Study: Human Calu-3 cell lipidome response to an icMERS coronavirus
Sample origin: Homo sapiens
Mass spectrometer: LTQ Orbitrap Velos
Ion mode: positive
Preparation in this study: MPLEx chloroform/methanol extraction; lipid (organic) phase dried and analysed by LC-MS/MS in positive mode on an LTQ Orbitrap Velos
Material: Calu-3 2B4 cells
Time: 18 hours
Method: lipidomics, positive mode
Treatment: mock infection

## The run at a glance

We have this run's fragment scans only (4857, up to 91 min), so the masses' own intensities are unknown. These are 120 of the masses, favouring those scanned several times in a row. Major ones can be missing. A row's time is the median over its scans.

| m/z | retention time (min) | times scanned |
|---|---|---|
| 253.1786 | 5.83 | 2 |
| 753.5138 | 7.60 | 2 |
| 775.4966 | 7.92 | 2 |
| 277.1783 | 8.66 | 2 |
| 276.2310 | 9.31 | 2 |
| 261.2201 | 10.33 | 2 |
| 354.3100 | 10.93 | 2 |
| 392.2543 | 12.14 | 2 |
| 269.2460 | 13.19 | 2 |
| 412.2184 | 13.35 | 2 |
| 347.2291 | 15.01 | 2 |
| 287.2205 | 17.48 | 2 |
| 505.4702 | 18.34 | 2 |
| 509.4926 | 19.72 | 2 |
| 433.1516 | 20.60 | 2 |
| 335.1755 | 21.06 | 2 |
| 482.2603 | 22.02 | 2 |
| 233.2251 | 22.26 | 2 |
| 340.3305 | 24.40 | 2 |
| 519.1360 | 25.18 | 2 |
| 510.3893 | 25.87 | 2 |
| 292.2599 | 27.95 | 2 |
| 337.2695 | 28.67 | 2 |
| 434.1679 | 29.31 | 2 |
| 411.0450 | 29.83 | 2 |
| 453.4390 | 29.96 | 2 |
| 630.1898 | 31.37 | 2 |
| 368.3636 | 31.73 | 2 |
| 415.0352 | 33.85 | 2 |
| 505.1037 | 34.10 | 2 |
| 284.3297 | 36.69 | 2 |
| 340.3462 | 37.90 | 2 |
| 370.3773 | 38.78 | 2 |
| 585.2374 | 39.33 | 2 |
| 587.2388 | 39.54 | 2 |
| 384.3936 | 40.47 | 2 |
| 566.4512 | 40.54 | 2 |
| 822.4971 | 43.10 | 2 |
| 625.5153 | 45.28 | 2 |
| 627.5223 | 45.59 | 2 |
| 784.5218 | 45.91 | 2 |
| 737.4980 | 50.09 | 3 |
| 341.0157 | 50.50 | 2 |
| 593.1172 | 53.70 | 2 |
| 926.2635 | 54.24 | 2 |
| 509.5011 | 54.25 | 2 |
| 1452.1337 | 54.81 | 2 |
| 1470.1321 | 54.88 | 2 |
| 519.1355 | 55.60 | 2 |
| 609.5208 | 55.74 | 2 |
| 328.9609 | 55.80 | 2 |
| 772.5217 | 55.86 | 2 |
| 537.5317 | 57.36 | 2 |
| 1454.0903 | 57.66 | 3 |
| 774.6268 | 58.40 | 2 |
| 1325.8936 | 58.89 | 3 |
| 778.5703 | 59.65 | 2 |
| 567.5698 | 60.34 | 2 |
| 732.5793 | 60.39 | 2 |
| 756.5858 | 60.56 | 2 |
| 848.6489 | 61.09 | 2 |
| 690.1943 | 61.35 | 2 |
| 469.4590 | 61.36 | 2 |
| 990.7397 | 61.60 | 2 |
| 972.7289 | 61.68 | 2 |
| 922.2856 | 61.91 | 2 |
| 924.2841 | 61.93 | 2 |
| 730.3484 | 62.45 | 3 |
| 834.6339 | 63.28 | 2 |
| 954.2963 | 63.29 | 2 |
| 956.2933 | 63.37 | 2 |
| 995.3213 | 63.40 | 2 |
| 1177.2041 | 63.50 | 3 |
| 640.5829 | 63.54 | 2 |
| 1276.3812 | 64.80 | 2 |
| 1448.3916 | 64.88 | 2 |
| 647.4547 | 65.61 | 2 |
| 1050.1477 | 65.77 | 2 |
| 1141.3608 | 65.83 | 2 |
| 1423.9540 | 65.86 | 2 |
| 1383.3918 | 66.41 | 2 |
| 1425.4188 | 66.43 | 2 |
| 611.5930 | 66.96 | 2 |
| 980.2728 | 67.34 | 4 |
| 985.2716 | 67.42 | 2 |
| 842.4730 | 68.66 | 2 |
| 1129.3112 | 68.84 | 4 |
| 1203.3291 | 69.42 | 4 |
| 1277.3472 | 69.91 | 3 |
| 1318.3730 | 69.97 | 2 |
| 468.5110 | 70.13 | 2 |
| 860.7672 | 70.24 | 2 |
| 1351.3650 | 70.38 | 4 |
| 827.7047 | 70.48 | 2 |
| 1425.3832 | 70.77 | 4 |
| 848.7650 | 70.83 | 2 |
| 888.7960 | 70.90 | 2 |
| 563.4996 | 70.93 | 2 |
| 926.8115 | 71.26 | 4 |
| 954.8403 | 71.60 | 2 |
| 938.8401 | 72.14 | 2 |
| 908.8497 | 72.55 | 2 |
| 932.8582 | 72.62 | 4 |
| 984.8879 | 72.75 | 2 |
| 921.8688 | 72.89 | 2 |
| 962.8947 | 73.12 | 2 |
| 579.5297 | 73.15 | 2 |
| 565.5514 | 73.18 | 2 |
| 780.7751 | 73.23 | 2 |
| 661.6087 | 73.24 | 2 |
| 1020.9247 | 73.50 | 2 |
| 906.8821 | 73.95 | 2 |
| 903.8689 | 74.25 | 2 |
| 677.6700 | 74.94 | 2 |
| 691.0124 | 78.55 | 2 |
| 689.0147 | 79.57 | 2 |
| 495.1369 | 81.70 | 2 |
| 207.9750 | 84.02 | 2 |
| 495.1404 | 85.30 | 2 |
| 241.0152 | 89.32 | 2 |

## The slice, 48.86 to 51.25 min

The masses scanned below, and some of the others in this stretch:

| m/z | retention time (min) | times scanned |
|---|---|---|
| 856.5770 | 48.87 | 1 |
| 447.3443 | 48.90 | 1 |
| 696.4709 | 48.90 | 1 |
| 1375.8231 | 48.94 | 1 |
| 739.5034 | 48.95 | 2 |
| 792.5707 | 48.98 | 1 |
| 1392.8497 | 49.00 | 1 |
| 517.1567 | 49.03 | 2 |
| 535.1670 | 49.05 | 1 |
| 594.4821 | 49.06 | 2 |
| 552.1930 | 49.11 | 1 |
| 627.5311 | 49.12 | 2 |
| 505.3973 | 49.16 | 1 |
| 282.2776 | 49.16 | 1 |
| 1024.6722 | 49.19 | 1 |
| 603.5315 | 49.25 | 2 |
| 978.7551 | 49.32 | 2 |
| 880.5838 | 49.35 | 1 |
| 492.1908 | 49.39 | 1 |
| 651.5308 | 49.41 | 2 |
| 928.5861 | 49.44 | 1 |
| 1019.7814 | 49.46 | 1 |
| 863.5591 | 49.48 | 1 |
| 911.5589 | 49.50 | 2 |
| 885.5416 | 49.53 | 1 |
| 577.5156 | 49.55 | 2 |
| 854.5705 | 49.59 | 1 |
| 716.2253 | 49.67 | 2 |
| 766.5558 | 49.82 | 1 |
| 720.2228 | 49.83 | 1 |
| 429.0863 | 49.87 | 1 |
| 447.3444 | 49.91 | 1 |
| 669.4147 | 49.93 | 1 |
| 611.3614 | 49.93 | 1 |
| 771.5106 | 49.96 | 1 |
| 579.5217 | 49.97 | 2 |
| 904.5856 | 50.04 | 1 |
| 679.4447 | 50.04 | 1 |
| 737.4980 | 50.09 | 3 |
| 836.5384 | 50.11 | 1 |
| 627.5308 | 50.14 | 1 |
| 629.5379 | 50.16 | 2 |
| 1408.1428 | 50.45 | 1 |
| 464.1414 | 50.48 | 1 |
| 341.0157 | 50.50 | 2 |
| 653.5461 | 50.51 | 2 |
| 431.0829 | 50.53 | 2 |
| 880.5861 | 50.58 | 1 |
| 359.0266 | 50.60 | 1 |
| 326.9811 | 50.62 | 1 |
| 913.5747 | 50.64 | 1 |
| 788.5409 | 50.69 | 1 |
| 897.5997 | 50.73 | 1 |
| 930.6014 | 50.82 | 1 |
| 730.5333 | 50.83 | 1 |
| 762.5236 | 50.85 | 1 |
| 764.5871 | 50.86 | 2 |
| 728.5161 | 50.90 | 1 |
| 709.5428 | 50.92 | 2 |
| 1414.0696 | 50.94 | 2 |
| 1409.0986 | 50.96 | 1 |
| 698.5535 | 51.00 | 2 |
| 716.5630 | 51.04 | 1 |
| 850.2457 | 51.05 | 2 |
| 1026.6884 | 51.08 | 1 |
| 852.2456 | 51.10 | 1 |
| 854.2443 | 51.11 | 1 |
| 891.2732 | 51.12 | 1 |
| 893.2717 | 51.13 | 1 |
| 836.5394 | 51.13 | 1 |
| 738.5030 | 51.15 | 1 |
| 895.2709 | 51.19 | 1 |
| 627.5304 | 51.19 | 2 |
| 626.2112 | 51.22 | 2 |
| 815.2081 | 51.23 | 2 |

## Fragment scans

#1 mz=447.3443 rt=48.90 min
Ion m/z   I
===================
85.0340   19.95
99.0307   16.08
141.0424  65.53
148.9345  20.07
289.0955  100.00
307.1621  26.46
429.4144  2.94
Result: Tentative composition C28H47O4+. A better scan would help confirm this. Much of the strong signal is not assigned to this ion.

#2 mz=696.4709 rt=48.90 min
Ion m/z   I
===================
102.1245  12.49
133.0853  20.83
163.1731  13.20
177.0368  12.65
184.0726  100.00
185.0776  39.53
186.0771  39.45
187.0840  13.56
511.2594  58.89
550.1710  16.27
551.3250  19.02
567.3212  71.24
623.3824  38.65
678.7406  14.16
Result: Tentative composition C42H67NO5P+. A better scan would help confirm this. (p = 0.68).
Peak assignments: 623.3824 C38H56O5P+ | 567.3212 C34H48O5P+ | 511.2594 C30H40O5P+ | 184.0726 C5H15NO4P+

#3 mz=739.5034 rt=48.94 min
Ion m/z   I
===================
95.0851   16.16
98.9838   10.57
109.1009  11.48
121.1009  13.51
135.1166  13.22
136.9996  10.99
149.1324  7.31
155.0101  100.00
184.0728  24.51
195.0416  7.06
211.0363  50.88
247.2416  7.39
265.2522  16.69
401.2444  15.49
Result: Formula candidates: C45H72O6P+, score 0.22. By mass alone: 149.1324 C11H17+, 135.1166 C10H15+, 121.1009 C9H13+, 109.1009 C8H13+, 95.0851 C7H11+.

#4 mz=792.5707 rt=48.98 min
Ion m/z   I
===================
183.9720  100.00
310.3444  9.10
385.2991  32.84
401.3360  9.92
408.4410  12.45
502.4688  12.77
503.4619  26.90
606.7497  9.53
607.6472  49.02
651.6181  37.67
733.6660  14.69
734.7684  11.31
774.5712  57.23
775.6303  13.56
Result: Tentative composition C42H83NO10P+.

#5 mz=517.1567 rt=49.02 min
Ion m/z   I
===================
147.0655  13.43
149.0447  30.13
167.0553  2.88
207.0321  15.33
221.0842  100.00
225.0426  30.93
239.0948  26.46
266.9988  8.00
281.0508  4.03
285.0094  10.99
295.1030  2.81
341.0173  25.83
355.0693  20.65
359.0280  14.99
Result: Reads as siloxane background ion. (p = 0.95)

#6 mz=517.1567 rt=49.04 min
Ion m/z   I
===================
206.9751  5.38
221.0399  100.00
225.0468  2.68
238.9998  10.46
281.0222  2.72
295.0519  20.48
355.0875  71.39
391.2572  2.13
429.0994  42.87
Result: Reads as siloxane background ion. A better scan would help confirm this. (p = 0.93)

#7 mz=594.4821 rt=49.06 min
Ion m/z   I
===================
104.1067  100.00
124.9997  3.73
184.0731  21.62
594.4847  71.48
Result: Composition C32H69NO6P+; not identified further. (p = 1.00). Class: Glycerophospholipids.
Peak assignments: 594.4847 C32H69NO6P+ precursor | 184.0731 C5H15NO4P+ | 104.1067 C5H14NO+

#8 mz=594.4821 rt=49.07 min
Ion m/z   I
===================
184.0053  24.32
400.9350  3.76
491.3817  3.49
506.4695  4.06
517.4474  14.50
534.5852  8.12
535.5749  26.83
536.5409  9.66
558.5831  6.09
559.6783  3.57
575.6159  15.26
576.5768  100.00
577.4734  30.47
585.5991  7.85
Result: Composition C32H69NO6P+; not identified further. A better scan would help confirm this. Much of the strong signal is not assigned to this ion.

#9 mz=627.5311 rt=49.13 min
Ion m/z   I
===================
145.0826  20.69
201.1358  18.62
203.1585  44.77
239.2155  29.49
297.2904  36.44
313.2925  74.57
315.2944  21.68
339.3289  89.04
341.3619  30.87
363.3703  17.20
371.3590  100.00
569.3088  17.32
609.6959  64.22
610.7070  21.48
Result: Composition C41H71O4+; not identified further. A better scan would help confirm this. Much of the strong signal is not assigned to this ion.

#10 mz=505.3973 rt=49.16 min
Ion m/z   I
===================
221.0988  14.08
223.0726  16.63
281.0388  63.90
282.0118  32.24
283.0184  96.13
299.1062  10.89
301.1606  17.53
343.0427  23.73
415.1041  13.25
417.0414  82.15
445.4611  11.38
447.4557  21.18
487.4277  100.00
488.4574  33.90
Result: Reads as siloxane background ion. A better scan would help confirm this. (p = 0.93)

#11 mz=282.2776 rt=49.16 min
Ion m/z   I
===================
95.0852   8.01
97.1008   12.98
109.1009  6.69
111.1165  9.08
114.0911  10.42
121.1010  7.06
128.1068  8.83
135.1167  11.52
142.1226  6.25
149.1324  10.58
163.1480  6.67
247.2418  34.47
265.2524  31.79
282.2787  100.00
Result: A weak lead: FA 18:1 amide, C18H35NO, [M+H]+. (p = 0.61).
Peak assignments: 282.2787 C18H36NO+ precursor | 265.2524 C18H33O+ | 247.2418 C18H31+ | 149.1324 C11H17+ | 142.1226 C8H16NO+ | 135.1167 C10H15+ | 128.1068 C7H14NO+ | 121.1010 C9H13+ | 114.0911 C6H12NO+ | 111.1165 C8H15+ | 109.1009 C8H13+ | 97.1008 C7H13+ | 95.0852 C7H11+

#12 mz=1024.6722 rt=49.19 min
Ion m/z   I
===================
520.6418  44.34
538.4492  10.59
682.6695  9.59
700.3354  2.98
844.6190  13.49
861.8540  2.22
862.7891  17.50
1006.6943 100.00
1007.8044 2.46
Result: Tentative composition C52H98NO18+. A better scan would help confirm this. Much of the strong signal is not assigned to this ion.

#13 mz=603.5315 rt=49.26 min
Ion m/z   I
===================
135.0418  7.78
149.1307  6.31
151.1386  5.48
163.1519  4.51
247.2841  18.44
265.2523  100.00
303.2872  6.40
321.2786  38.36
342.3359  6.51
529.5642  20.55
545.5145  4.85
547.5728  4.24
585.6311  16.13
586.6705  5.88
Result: Composition C39H71O4+; not identified further. (p = 0.98).
Peak assignments: 321.2786 C21H37O2+ | 265.2523 C18H33O+

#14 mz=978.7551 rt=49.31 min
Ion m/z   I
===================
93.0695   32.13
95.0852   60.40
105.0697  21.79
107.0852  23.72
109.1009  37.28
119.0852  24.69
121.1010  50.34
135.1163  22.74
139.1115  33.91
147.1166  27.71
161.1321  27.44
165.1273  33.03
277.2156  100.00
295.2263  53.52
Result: Ion C57H104NO11+, likely [M+NH4]+ of C57H100O11; structure open. (p = 0.76). Class: Glycerolipids.
Peak assignments: 295.2263 C18H31O3+ | 277.2156 C18H29O2+ | 165.1273 C11H17O+ | 161.1321 C12H17+ | 147.1166 C11H15+ | 139.1115 C9H15O+ | 135.1163 C10H15+ | 121.1010 C9H13+ | 119.0852 C9H11+ | 109.1009 C8H13+ | 107.0852 C8H11+ | 105.0697 C8H9+ | 95.0852 C7H11+ | 93.0695 C7H9+

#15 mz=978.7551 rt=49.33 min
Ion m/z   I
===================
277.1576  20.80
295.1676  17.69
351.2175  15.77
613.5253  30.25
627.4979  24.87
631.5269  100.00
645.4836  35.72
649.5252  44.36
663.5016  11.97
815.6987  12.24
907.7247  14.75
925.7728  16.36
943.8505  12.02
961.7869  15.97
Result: Tentative composition C57H104NO11+. (p = 0.75). Class: Glycerolipids. A better scan would help confirm this.
Peak assignments: 663.5016 C36H71O10+ | 649.5252 C36H73O9+ | 631.5269 C40H71O5+ | 627.4979 C40H67O5+ | 351.2175 C20H31O5+ | 295.1676 C20H23O2+ | 277.1576 C20H21O+

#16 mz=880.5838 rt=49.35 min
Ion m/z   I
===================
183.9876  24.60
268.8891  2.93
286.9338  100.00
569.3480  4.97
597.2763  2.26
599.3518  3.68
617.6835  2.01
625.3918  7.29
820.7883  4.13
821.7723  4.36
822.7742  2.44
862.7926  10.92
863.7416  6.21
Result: Tentative composition C45H87NO13P+. This ion alone may not settle the call.

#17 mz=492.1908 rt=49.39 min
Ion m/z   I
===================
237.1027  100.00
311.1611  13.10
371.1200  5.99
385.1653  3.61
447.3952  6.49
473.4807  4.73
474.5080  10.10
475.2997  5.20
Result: Not annotated.

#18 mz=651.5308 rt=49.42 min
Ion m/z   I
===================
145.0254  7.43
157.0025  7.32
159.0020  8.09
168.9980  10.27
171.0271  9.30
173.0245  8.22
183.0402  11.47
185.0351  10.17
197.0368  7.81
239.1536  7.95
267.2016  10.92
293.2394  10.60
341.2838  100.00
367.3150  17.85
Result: Tentative composition C43H71O4+.
Peak assignments: 341.2838 C24H37O+

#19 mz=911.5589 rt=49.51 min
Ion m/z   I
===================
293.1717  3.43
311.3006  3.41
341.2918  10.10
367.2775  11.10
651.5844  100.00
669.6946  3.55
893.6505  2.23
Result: Ion C49H84O13P+, likely [M+H]+ of C49H83O13P; structure open. (p = 0.87) Class: Glycerophospholipids. A better scan would help confirm this.

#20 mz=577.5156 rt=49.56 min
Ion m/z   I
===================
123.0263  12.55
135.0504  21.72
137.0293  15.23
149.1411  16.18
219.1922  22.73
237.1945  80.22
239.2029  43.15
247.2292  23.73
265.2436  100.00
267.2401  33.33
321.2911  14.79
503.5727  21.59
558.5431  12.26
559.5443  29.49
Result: Tentative composition C37H69O4+. A better scan would help confirm this.

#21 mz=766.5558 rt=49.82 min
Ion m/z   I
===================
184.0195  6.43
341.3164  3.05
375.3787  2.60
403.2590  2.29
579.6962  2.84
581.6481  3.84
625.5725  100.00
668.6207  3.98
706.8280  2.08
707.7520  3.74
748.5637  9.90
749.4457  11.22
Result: Tentative composition C40H81NO10P+. A better scan would help confirm this.

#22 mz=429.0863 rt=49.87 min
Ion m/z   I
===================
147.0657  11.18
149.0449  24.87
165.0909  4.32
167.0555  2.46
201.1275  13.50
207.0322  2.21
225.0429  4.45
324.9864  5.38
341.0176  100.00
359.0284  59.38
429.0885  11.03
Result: Reads as siloxane background ion. (p = 0.95)

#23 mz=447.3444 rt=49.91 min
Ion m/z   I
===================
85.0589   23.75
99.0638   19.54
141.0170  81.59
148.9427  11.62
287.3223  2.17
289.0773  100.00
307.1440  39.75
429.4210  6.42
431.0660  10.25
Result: Tentative composition C28H47O4+. A better scan would help confirm this. Much of the strong signal is not assigned to this ion.

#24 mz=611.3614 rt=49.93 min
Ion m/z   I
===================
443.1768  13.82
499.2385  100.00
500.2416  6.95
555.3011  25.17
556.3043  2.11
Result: Tentative composition C40H52O3P+. (p = 0.66). Class: Benzene and substituted derivatives.
Peak assignments: 555.3011 C36H44O3P+ | 499.2385 C32H36O3P+ | 443.1768 C28H28O3P+
Structure candidates for C40H51O3P [M+H]+, most likely first: CC(C)(C)c1ccc(OP(Oc2ccc(-c3ccccc3)cc2)Oc2ccc(C(C)(C)C)cc2C(C)(C)C)c(C(C)(C)C)c1 (in silico): 0.10 | not listed: 0.90

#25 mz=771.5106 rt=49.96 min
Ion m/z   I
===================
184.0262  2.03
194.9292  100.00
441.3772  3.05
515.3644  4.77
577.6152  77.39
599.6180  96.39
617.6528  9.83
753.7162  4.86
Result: Tentative composition C40H77NaO10P+. This ion alone may not settle the call. Much of the strong signal is not assigned to this ion.

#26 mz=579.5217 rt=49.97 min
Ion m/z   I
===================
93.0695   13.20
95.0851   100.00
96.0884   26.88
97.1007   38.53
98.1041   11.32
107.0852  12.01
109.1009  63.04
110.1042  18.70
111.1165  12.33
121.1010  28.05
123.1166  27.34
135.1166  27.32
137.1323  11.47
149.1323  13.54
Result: Formula candidates: C39H67N2O+, score 0.17. By mass alone: 149.1323 C11H17+, 137.1323 C10H17+, 135.1166 C10H15+, 123.1166 C9H15+, 121.1010 C9H13+, 111.1165 C8H15+, 109.1009 C8H13+, 107.0852 C8H11+, 97.1007 C7H13+, 95.0851 C7H11+, 93.0695 C7H9+.

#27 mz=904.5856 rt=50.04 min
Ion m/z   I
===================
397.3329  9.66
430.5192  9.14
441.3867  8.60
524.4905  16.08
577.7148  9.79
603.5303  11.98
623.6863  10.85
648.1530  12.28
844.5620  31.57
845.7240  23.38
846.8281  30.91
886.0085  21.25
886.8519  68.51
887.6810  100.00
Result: Tentative composition C47H87NO13P+. A better scan would help confirm this. Much of the strong signal is not assigned to this ion.

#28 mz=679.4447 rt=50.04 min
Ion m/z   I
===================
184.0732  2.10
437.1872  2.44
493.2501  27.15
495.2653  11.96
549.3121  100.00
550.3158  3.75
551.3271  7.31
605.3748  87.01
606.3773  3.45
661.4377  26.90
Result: Formula candidates: C44H59N2O4+, score 0.23. Precursor loses H2O to 661.4377.

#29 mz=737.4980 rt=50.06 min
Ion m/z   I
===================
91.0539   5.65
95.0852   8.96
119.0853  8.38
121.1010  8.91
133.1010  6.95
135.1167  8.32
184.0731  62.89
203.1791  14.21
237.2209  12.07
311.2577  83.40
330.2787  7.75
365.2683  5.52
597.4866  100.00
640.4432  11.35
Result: By mass alone: 135.1167 C10H15+, 133.1010 C10H13+, 121.1010 C9H13+, 119.0853 C9H11+, 95.0852 C7H11+, 91.0539 C7H7+.

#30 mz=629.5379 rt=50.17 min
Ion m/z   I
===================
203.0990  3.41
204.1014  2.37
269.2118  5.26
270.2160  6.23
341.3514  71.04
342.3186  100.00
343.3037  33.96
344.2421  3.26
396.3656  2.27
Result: Tentative composition C41H71O4+. The selected precursor is its M+2 isotope peak.

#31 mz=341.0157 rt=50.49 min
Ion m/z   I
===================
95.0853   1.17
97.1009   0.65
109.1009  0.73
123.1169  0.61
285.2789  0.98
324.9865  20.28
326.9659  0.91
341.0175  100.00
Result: Formula candidates: C10H13O11S+, score 0.11. By mass alone: 95.0853 C7H11+.

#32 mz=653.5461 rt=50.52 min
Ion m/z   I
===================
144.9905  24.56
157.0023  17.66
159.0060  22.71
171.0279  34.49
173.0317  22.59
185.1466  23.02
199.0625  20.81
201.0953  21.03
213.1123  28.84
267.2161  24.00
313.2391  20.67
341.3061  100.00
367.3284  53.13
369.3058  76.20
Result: Composition C43H73O4+; not identified further. A better scan would help confirm this. Much of the strong signal is not assigned to this ion.

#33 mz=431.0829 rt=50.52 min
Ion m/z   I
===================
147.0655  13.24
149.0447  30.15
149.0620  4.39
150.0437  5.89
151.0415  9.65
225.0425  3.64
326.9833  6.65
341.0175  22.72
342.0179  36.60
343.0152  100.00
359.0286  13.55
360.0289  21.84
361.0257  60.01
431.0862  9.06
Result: Reads as metal adduct ion. (p = 0.54)

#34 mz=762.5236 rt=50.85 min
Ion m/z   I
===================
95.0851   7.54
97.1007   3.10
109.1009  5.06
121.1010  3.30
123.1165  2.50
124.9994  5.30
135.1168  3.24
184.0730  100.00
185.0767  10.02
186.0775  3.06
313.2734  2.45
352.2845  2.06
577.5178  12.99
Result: Ion C40H77NO10P+, likely [M+H]+ of C40H76NO10P; structure open. (p = 0.98). Class: Glycerophospholipids.
Peak assignments: 577.5178 C37H69O4+ | 184.0730 C5H15NO4P+ | 124.9994 C2H6O4P+ | 109.1009 C8H13+ | 95.0851 C7H11+

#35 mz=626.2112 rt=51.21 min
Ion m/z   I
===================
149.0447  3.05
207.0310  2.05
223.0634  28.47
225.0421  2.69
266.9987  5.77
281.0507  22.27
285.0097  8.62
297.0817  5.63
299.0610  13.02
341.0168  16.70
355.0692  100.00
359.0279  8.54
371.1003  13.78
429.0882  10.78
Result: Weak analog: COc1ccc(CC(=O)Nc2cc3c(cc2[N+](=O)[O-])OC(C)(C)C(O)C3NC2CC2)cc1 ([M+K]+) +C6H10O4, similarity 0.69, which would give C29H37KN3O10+.

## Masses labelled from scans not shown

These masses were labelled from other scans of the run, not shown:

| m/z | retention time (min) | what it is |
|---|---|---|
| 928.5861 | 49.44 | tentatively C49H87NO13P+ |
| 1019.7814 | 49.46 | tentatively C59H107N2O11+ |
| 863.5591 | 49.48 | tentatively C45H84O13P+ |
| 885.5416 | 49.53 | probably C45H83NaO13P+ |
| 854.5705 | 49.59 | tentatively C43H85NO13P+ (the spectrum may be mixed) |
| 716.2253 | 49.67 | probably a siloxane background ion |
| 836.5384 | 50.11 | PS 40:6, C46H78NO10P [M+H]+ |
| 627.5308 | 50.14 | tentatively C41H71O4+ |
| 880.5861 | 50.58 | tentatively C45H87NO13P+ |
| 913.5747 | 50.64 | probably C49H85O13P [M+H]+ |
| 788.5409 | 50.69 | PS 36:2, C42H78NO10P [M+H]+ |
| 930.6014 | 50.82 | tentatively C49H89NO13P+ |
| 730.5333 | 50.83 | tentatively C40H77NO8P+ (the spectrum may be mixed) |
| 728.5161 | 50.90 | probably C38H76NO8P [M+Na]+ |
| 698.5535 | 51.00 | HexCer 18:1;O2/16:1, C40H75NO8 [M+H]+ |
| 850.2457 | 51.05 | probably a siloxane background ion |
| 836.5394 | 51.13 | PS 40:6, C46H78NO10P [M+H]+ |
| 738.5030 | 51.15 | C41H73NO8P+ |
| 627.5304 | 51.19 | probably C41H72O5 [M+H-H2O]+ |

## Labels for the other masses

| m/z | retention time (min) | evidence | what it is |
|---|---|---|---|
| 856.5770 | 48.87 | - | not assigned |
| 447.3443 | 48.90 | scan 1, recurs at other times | tentatively C28H47O4+ (the spectrum may be mixed) (perhaps background, or a peak's tail) |
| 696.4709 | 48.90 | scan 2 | tentatively C42H67NO5P+ |
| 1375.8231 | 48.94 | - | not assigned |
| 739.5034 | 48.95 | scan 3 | not assigned |
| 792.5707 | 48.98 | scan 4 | tentatively C42H83NO10P+ |
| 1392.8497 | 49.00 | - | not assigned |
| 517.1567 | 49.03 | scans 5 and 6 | probably a siloxane background ion |
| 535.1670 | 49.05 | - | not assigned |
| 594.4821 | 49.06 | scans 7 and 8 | C32H69NO6P+ |
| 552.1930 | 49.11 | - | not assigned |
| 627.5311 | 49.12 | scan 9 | probably C41H71O4+ (the spectrum may be mixed) |
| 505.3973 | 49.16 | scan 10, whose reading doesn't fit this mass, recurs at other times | not assigned (perhaps background, or a peak's tail) |
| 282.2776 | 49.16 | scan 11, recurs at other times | tentatively FA 18:1 amide, C18H35NO [M+H]+, usually a lab contaminant (perhaps background, or a peak's tail) |
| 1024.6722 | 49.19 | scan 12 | tentatively C52H98NO18+ (the spectrum may be mixed) |
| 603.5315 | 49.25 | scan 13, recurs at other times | C39H71O4+ (perhaps background, or a peak's tail) |
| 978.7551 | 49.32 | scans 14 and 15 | probably C57H100O11 [M+NH4]+ |
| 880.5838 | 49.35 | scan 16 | tentatively C45H87NO13P+ |
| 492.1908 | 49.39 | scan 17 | not assigned |
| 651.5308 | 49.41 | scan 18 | tentatively C43H71O4+ |
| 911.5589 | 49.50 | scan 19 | probably C49H83O13P [M+H]+ |
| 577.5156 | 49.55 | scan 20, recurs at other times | tentatively C37H69O4+ (perhaps background, or a peak's tail) |
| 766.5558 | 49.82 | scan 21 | tentatively C40H81NO10P+ |
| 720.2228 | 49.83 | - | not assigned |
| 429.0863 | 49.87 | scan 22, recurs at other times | probably a siloxane background ion (perhaps background, or a peak's tail) |
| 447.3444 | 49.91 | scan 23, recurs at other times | tentatively C28H47O4+ (the spectrum may be mixed) (perhaps background, or a peak's tail) |
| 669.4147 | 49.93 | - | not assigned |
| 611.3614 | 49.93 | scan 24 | tentatively C40H52O3P+ |
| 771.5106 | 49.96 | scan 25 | tentatively C40H77NaO10P+ (the spectrum may be mixed) |
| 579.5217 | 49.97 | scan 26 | not assigned |
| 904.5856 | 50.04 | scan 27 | tentatively C47H87NO13P+ (the spectrum may be mixed) |
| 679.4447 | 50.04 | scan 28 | not assigned |
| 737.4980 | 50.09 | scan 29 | not assigned |
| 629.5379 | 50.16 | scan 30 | perhaps an isotope peak of C41H71O4+ |
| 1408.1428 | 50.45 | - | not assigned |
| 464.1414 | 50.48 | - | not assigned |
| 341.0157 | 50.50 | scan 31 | not assigned |
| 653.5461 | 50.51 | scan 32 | probably C43H73O4+ (the spectrum may be mixed) |
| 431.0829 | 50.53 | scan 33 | probably a metal adduct ion |
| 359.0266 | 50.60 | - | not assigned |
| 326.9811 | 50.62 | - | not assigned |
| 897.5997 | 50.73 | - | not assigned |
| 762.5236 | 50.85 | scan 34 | probably C40H76NO10P [M+H]+ |
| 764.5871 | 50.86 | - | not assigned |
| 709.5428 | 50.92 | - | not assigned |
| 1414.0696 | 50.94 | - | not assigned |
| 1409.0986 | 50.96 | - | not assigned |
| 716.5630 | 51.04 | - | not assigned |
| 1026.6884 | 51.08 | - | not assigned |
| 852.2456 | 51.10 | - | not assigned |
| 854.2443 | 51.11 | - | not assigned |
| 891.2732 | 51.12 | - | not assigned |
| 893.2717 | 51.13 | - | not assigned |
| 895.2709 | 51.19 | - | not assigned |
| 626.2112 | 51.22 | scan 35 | not assigned |
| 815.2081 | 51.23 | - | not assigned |